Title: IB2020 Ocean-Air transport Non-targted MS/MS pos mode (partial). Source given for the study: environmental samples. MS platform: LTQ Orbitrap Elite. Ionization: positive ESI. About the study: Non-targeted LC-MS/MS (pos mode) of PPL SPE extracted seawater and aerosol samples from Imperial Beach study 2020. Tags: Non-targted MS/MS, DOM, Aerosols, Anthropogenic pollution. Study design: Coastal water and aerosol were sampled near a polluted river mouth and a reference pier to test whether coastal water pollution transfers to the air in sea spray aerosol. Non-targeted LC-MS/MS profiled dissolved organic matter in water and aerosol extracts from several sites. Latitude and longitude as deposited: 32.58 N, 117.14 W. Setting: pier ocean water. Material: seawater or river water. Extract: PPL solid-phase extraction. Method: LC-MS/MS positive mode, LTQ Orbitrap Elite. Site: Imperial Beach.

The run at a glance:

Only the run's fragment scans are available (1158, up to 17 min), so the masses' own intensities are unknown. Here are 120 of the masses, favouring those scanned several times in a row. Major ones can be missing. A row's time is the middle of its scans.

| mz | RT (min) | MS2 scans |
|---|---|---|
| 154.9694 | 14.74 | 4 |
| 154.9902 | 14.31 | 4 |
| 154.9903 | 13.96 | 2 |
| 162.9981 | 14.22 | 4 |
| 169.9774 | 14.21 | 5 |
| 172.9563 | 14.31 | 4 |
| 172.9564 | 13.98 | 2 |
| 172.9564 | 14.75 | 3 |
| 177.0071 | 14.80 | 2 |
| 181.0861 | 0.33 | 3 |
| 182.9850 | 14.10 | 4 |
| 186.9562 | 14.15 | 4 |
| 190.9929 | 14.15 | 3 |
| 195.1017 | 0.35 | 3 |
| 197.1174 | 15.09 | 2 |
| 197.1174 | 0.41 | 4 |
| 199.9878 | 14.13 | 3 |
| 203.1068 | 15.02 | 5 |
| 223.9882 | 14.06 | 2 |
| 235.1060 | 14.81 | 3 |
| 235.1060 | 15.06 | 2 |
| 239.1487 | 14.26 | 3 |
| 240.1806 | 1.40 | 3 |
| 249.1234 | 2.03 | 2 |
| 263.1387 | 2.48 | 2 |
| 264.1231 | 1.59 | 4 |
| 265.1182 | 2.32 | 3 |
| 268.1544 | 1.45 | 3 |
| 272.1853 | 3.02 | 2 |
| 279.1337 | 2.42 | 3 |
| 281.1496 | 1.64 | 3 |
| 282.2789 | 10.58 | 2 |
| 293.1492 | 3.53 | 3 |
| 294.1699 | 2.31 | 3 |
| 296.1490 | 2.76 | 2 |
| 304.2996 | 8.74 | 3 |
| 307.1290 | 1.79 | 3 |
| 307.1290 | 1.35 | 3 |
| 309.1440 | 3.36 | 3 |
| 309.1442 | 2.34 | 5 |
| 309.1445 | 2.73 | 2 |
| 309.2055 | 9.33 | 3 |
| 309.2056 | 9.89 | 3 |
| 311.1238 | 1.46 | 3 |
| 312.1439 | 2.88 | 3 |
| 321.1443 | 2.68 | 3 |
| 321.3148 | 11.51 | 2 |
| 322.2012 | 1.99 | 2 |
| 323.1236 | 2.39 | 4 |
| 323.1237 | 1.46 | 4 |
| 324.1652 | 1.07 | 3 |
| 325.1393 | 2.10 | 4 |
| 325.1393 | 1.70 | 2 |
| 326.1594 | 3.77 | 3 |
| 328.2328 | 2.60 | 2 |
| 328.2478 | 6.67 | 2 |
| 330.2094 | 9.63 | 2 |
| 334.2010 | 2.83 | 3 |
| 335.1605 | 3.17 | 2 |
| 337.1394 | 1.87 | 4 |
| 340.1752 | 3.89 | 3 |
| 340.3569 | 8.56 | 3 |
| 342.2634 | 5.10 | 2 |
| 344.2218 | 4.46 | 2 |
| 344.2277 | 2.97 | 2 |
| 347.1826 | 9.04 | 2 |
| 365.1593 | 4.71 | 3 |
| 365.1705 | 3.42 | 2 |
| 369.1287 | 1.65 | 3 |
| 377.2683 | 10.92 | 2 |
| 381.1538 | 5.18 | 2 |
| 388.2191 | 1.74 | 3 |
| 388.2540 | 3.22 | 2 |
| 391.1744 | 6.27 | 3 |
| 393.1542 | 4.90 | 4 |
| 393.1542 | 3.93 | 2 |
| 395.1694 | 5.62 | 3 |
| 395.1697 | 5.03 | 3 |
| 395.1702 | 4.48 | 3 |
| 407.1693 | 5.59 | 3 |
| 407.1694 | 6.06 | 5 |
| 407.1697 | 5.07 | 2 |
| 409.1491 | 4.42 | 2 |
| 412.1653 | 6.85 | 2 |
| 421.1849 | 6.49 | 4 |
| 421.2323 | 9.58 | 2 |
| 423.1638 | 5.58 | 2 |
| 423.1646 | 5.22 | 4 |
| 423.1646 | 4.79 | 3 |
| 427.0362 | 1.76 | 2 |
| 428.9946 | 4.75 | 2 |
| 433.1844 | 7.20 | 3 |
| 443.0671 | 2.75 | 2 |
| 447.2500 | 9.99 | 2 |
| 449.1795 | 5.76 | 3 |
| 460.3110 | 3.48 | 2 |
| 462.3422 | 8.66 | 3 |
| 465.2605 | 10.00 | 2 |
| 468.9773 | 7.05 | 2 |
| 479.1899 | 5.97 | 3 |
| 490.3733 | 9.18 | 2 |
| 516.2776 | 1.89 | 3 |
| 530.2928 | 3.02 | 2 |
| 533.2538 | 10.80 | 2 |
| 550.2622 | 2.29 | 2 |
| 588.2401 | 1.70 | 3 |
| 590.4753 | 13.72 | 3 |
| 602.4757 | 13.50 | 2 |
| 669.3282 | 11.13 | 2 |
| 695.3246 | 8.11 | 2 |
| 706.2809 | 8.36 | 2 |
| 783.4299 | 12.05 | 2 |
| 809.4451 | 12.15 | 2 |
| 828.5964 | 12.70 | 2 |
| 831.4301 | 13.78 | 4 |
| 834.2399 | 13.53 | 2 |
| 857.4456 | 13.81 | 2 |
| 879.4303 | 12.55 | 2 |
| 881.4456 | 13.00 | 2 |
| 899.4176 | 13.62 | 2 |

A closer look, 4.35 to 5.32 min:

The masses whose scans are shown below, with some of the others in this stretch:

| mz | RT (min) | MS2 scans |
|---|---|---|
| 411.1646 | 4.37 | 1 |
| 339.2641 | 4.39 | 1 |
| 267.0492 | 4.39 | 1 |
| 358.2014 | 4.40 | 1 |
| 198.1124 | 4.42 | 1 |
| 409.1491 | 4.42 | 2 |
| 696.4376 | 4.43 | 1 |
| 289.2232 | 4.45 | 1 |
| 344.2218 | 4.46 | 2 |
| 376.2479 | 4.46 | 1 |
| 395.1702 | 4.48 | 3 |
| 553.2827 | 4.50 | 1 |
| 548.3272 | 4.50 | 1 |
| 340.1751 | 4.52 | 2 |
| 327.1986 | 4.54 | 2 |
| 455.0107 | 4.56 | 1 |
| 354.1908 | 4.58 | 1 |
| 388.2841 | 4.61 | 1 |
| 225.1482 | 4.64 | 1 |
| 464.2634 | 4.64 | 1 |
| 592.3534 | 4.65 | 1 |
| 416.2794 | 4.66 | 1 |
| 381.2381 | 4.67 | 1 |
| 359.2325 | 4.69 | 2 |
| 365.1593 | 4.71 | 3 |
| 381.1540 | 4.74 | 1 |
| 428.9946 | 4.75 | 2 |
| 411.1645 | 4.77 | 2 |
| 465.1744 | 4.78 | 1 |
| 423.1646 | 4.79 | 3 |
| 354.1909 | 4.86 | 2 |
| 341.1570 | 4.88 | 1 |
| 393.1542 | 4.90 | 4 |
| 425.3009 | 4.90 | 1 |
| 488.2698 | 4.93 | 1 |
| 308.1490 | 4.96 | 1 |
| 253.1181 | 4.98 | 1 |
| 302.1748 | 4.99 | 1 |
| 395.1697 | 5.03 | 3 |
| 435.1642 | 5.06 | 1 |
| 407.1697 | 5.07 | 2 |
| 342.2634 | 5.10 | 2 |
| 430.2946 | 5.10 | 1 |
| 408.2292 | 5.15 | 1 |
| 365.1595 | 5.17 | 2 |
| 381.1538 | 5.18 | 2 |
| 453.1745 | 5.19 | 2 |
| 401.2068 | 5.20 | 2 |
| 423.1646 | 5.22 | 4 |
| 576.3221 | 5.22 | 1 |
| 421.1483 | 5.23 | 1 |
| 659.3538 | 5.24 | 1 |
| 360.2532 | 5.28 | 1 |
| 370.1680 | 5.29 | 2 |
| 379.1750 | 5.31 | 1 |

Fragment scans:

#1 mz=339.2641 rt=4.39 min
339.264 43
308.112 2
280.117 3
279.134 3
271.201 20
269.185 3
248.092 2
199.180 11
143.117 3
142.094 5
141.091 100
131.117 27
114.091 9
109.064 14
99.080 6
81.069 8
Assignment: Likely formula C19H34N2O3 ([M+H]+, ion C19H35N2O3+). Estimated probability 0.84.
Assigned peaks:
- 81.069 C6H9+
- 99.080 C6H11O+
- 109.064 C7H9O+
- 114.091 C6H12NO+
- 131.117 C6H15N2O+
- 141.091 C8H13O2+ (loss of C11H22N2O)
- 199.180 C11H23N2O+ (loss of C8H12O2)
- 271.201 C14H27N2O3+ (loss of C5H8)
- 339.264 precursor

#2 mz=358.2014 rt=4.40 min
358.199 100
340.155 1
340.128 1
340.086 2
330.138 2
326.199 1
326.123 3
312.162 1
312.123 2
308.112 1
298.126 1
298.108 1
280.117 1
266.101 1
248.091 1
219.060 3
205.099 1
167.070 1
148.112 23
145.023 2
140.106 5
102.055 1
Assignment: Composition C21H28NO4+; not identified further. A better scan would help confirm this. Estimated probability 0.97.
Assigned peaks:
- 102.055 C4H8NO2+
- 140.106 C8H14NO+
- 148.112 C10H14N+
- 167.070 C9H11O3+ (loss of C12H17NO)
- 248.091 C13H14NO4+ (loss of C8H14)
- 358.199 precursor

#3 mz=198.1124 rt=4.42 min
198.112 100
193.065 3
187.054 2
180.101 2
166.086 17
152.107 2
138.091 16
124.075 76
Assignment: Likely formula C10H15NO3 ([M+H]+, ion C10H16NO3+). Estimated probability 0.73.
Assigned peaks:
- 124.075 C7H10NO+ (loss of C3H6O2)
- 138.091 C8H12NO+ (loss of C2H4O2)
- 166.086 C9H12NO2+ (loss of CH4O)
- 198.112 precursor

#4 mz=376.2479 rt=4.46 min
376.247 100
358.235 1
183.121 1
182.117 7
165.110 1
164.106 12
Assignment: Composition C22H34NO4+; not identified further. Estimated probability 0.99.
Assigned peaks:
- 164.106 C10H14NO+
- 182.117 C10H16NO2+ (loss of C12H18O2)
- 358.235 C22H32NO3+ (loss of H2O)
- 376.247 precursor

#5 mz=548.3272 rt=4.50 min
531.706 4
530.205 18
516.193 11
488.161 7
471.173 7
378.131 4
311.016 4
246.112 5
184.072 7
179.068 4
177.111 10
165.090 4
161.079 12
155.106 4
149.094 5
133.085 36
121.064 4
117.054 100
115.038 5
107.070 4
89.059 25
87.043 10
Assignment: Composition C23H50NO13+; not identified further. Estimated probability 0.96.
Structure candidates for C23H46O13 [M+NH4]+, most likely first:
- O=C(O)CCOCCOCCOCCOCCOCCOCCOCCOCCOCCOCCO 0.17
- CC(OCCOCCOCCOCCOCCOCCOCCOCCOCCOCCO)C(=O)O 0.13
- COC(=O)COCCOCCOCCOCCOCCOCCOCCOCCOCCOCCO 0.13
- none of these 0.57
Assigned peaks:
- 87.043 C4H7O2+
- 89.059 C4H9O2+
- 107.070 C4H11O3+
- 115.038 C5H7O3+
- 117.054 C5H9O3+
- 121.064 C8H9O+
- 133.085 C6H13O3+
- 149.094 C10H13O+
- 155.106 C9H15O2+
- 161.079 C7H13O4+
- 177.111 C8H17O4+
- 246.112 C14H16NO3+

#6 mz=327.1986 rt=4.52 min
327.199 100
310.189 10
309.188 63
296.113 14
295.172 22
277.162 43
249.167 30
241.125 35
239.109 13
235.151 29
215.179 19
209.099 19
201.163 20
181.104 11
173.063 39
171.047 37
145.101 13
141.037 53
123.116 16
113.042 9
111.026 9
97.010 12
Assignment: Composition C18H31O3S+; not identified further. Estimated probability 0.97.
Assigned peaks:
- 97.010 C5H5S+
- 111.026 C6H7S+
- 113.042 C6H9S+
- 123.116 C9H15+
- 141.037 C7H9OS+ (loss of C11H22O2)
- 145.101 C11H13+
- 171.047 C8H11O2S+ (loss of C10H20O)
- 173.063 C8H13O2S+ (loss of C10H18O)
- 181.104 C11H17S+ (loss of C7H14O3)
- 201.163 C15H21+
- 209.099 C12H17OS+ (loss of C6H14O2)
- 215.179 C16H23+
- 235.151 C15H23S+ (loss of C3H8O3)
- 239.109 C13H19O2S+ (loss of C5H12O)
- 241.125 C13H21O2S+ (loss of C5H10O)
- 249.167 C16H25S+ (loss of C2H6O3)
- 277.162 C17H25OS+
- 295.172 C17H27O2S+ (loss of CH4O)
- 309.188 C18H29O2S+ (loss of H2O)
- 327.199 precursor

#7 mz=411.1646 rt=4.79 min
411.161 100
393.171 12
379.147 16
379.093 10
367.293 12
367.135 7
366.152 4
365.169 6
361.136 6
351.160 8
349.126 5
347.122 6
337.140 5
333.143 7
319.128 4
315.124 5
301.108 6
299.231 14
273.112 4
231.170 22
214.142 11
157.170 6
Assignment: Best ion formula, uncertain: C20H27O9+. This ion alone may not settle the call.

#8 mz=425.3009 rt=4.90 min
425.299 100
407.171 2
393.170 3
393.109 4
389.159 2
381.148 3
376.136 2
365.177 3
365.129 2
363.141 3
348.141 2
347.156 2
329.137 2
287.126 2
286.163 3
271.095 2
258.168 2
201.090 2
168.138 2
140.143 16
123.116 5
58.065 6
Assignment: By mass alone: 168.138 C10H18NO+, 140.143 C9H18N+, 123.116 C9H15+, 58.065 C3H8N+. Tentative formulas, best first: C23H41N2O5+ 0.10. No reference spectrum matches.

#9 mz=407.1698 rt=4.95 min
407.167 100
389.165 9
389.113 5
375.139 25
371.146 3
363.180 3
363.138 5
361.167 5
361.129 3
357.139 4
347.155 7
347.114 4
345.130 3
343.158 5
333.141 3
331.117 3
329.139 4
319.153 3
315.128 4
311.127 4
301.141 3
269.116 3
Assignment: Best ion formula, uncertain: C21H27O8+. A better scan would help confirm this.

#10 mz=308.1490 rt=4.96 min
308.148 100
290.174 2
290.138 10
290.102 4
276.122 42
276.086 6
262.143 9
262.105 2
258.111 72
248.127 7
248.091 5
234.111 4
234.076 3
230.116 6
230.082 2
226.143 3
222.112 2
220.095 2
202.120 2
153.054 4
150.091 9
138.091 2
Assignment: Likely formula C16H21NO5 ([M+H]+, ion C16H22NO5+). Estimated probability 0.89.
Assigned peaks:
- 150.091 C9H12NO+ (loss of C7H10O4)
- 153.054 C8H9O3+ (loss of C8H13NO2)
- 226.143 C12H20NO3+ (loss of C4H2O2)
- 230.116 C14H16NO2+ (loss of C2H6O3)
- 234.111 C13H16NO3+ (loss of C3H6O2)
- 248.091 C13H14NO4+ (loss of C3H8O)
- 248.127 C14H18NO3+ (loss of C2H4O2)
- 258.111 C15H16NO3+
- 262.143 C15H20NO3+ (loss of CH2O2)
- 276.122 C15H18NO4+ (loss of CH4O)
- 290.138 C16H20NO4+ (loss of H2O)
- 308.148 precursor

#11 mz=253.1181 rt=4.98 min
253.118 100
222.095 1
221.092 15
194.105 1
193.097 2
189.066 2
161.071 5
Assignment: Likely formula C12H16N2O4 ([M+H]+, ion C12H17N2O4+). Estimated probability 0.98.
Structure candidates for C12H16N2O4 [M+H]+, most likely first:
- COC(=O)Nc1cc(C)c(NC(=O)OC)cc1C (in silico) 0.11
- methyl 3-[5-(3-methoxy-3-oxopropyl)pyrazin-2-yl]propanoate, COC(=O)CCc1cnc(CCC(=O)OC)cn1 0.07
- COC(=O)CCc1cnc(CCC(=O)OC)nc1 0.03
- none of these 0.79
Assigned peaks:
- 161.071 C9H9N2O+ (loss of C3H8O3)
- 189.066 C10H9N2O2+
- 193.097 C10H13N2O2+ (loss of C2H4O2)
- 194.105 C10H14N2O2+•
- 221.092 C11H13N2O3+ (loss of CH4O)
- 253.118 precursor

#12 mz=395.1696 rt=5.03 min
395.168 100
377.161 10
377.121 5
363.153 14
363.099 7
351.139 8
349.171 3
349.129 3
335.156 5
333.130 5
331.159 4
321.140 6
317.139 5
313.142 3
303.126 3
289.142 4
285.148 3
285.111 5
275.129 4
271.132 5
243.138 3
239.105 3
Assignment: Likely formula C20H26O8 ([M+H]+, ion C20H27O8+).

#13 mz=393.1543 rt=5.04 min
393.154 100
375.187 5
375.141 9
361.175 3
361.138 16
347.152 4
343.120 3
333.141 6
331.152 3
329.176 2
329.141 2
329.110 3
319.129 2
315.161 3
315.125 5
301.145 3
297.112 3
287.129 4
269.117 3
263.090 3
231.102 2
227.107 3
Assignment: Best ion formula, uncertain: C20H25O8+. A better scan would help confirm this.

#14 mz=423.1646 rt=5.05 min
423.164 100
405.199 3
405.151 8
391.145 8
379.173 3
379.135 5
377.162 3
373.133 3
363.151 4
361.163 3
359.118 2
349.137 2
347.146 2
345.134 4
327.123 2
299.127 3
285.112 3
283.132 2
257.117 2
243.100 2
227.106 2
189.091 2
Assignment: Composition C21H27O9+; not identified further.

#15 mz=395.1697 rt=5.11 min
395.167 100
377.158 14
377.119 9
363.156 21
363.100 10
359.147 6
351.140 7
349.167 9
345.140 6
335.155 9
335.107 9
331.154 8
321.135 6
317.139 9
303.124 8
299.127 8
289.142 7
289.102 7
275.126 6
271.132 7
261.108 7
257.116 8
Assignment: Likely formula C20H26O8 ([M+H]+, ion C20H27O8+).

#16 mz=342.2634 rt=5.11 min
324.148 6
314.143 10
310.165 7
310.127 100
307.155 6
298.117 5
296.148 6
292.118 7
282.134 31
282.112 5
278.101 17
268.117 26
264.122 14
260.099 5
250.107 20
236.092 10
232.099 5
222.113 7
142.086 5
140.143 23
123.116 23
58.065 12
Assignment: By mass alone: 140.143 C9H18N+, 123.116 C9H15+, 58.065 C3H8N+. No confident formula. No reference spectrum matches.

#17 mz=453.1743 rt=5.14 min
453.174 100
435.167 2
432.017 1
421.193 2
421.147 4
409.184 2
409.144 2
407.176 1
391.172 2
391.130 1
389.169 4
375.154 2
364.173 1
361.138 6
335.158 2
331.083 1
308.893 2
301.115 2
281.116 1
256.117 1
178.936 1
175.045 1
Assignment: Precursor loses CH4O to 421.147, CO2 to 409.184. Tentative formulas, best first: C16H30N4O9P+ 0.16. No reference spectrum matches.

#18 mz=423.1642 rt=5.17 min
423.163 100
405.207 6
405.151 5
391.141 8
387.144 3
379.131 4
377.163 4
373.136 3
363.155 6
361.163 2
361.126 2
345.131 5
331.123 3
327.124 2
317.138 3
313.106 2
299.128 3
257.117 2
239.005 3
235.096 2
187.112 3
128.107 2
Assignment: Likely formula C21H26O9 ([M+H]+, ion C21H27O9+).

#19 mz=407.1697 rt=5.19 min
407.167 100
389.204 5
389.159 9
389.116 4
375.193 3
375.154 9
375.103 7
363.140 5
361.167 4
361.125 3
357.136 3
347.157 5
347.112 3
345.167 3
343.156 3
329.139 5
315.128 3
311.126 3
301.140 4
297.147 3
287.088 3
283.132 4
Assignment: Best ion formula, uncertain: C21H27O8+.

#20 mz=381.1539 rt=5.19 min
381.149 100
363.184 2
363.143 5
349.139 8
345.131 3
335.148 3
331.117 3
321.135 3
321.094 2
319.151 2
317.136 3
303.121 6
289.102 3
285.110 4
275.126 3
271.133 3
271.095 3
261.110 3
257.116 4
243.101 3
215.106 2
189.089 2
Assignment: Precursor loses H2O to 363.143, 2 H2O to 345.131, CH2O2 to 335.148, CH2O2 + H2O to 317.136. No confident formula. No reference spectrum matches.

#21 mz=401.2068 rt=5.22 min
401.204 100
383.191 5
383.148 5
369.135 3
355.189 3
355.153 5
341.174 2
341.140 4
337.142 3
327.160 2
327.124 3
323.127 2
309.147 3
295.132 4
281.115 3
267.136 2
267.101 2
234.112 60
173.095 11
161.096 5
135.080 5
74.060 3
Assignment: Likely formula C22H28N2O5 ([M+H]+, ion C22H29N2O5+). A better scan would help confirm this. Estimated probability 0.82.
Structure candidates for C22H28N2O5 [M+H]+, most likely first:
- CC(Cc1ccc(OCC2CNC(=O)O2)cc1)NCC(O)COc1ccccc1 (in silico) 0.16
- none of these 0.84
Assigned peaks:
- 74.060 C3H8NO+
- 135.080 C9H11O+
- 161.096 C11H13O+
- 173.095 C12H13O+
- 234.112 C13H16NO3+ (loss of C9H13NO2)
- 281.115 C18H17O3+ (loss of C4H12N2O2)
- 295.132 C19H19O3+ (loss of C3H10N2O2)
- 309.147 C20H21O3+ (loss of C2H8N2O2)
- 337.142 C21H21O4+
- 355.153 C21H23O5+ (loss of CH6N2)
- 401.204 precursor

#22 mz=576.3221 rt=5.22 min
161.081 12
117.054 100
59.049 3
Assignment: [M+NH4]+ of C24H46O14; best candidate, uncertain: COC(=O)COCCOCCOCCOCCOCCOCCOCCOCCOCCOCC(=O)OC. Estimated probability 0.50. Likely class: Carboxylic acids and derivatives.
Structure candidates for C24H46O14 [M+NH4]+, most likely first:
- COC(=O)COCCOCCOCCOCCOCCOCCOCCOCCOCCOCC(=O)OC 0.50
- O=C(O)CCOCCOCCOCCOCCOCCOCCOCCOCCOCCOCCC(=O)O 0.17
- none of these 0.33
Assigned peaks:
- 117.054 C5H9O3+
- 161.081 C7H13O4+

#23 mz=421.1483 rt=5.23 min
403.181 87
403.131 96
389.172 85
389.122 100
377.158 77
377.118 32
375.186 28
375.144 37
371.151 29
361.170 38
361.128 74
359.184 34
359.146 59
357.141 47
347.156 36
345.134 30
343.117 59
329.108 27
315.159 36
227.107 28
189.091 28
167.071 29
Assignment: Precursor loses CO2 to 377.158. No confident formula. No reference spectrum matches.

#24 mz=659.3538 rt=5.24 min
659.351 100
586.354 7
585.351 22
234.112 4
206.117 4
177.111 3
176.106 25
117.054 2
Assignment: Precursor loses C2H2O3 to 585.351. By mass alone: 117.054 C5H9O3+. Tentative formulas, best first: C36H55N2O5S2+ 0.26. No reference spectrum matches.

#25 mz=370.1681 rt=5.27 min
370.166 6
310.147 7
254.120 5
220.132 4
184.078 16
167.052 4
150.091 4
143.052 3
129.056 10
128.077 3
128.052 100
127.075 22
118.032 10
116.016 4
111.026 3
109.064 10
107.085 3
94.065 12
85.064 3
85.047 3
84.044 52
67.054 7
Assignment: Likely formula C18H27NO5S ([M+H]+, ion C18H28NO5S+). Estimated probability 0.84.
Assigned peaks:
- 67.054 C5H7+
- 84.044 C4H6NO+
- 94.065 C6H8N+
- 109.064 C7H9O+
- 116.016 C4H6NOS+
- 118.032 C4H8NOS+
- 127.075 C7H11O2+
- 128.052 C6H10NS+
- 167.052 C9H11OS+
- 184.078 C9H14NOS+ (loss of C9H14O4)
- 220.132 C13H18NO2+ (loss of C5H10O3S)
- 254.120 C13H20NO2S+ (loss of C5H8O3)
- 310.147 C16H24NO3S+ (loss of C2H4O2)
- 370.166 precursor

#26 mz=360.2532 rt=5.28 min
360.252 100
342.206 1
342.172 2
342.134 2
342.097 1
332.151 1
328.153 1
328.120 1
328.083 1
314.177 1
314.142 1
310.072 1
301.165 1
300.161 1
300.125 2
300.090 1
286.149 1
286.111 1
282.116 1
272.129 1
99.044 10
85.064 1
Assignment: By mass alone: 99.044 C5H7O2+, 85.064 C5H9O+. No confident formula. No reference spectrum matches.

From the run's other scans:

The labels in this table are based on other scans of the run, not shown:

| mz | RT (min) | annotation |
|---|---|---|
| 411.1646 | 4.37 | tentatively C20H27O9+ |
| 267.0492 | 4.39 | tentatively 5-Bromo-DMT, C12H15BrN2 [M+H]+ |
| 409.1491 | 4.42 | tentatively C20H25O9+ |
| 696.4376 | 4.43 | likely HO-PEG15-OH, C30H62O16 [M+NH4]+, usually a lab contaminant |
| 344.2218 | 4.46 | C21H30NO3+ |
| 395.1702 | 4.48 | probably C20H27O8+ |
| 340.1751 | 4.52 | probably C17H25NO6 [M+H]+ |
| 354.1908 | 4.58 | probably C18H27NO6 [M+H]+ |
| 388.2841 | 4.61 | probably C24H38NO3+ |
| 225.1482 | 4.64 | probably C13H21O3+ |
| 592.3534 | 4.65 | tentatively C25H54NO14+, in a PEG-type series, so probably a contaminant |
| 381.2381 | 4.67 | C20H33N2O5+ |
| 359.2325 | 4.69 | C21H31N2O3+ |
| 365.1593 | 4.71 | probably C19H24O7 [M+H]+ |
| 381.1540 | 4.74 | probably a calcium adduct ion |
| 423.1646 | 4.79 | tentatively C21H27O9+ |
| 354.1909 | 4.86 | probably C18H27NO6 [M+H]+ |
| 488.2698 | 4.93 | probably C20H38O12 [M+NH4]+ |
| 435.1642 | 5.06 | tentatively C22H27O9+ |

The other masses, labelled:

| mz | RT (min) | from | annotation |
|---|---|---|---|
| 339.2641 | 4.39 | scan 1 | probably C19H34N2O3 [M+H]+ |
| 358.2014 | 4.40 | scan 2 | probably C21H28NO4+ |
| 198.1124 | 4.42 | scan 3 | probably C10H15NO3 [M+H]+ |
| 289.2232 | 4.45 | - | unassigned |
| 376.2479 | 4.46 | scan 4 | C22H34NO4+ |
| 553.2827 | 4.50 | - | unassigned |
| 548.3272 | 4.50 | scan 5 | C23H50NO13+, in a PEG-type series, so probably a contaminant |
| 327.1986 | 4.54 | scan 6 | C18H31O3S+ |
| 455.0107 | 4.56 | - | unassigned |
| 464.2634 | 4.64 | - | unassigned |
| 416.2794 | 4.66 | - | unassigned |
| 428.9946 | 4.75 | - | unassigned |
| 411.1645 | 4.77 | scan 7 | tentatively C20H27O9+ |
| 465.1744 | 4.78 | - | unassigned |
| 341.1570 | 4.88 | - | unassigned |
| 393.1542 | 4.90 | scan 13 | tentatively C20H25O8+ |
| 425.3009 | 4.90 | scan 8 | unassigned |
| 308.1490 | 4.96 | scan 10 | probably C16H21NO5 [M+H]+ |
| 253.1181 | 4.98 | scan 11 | probably C12H16N2O4 [M+H]+ |
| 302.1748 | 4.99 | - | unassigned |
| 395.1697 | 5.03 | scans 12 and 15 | probably C20H26O8 [M+H]+ |
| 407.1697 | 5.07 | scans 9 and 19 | tentatively C21H27O8+ |
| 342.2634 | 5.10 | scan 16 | unassigned |
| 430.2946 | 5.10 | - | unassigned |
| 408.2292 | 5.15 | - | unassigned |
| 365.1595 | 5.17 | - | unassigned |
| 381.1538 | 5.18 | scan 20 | unassigned |
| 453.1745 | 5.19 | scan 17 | unassigned |
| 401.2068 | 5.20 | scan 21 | probably C22H28N2O5 [M+H]+ |
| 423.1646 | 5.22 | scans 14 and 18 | probably C21H26O9 [M+H]+ |
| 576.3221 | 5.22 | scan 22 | tentatively COC(=O)COCCOCCOCCOCCOCCOCCOCCOCCOCCOCC(=O)OC, C24H46O14 [M+NH4]+, usually a lab contaminant |
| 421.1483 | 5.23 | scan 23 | unassigned |
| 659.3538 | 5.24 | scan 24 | unassigned |
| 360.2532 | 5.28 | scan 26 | unassigned |
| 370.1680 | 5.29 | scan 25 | probably C18H27NO5S [M+H]+ |
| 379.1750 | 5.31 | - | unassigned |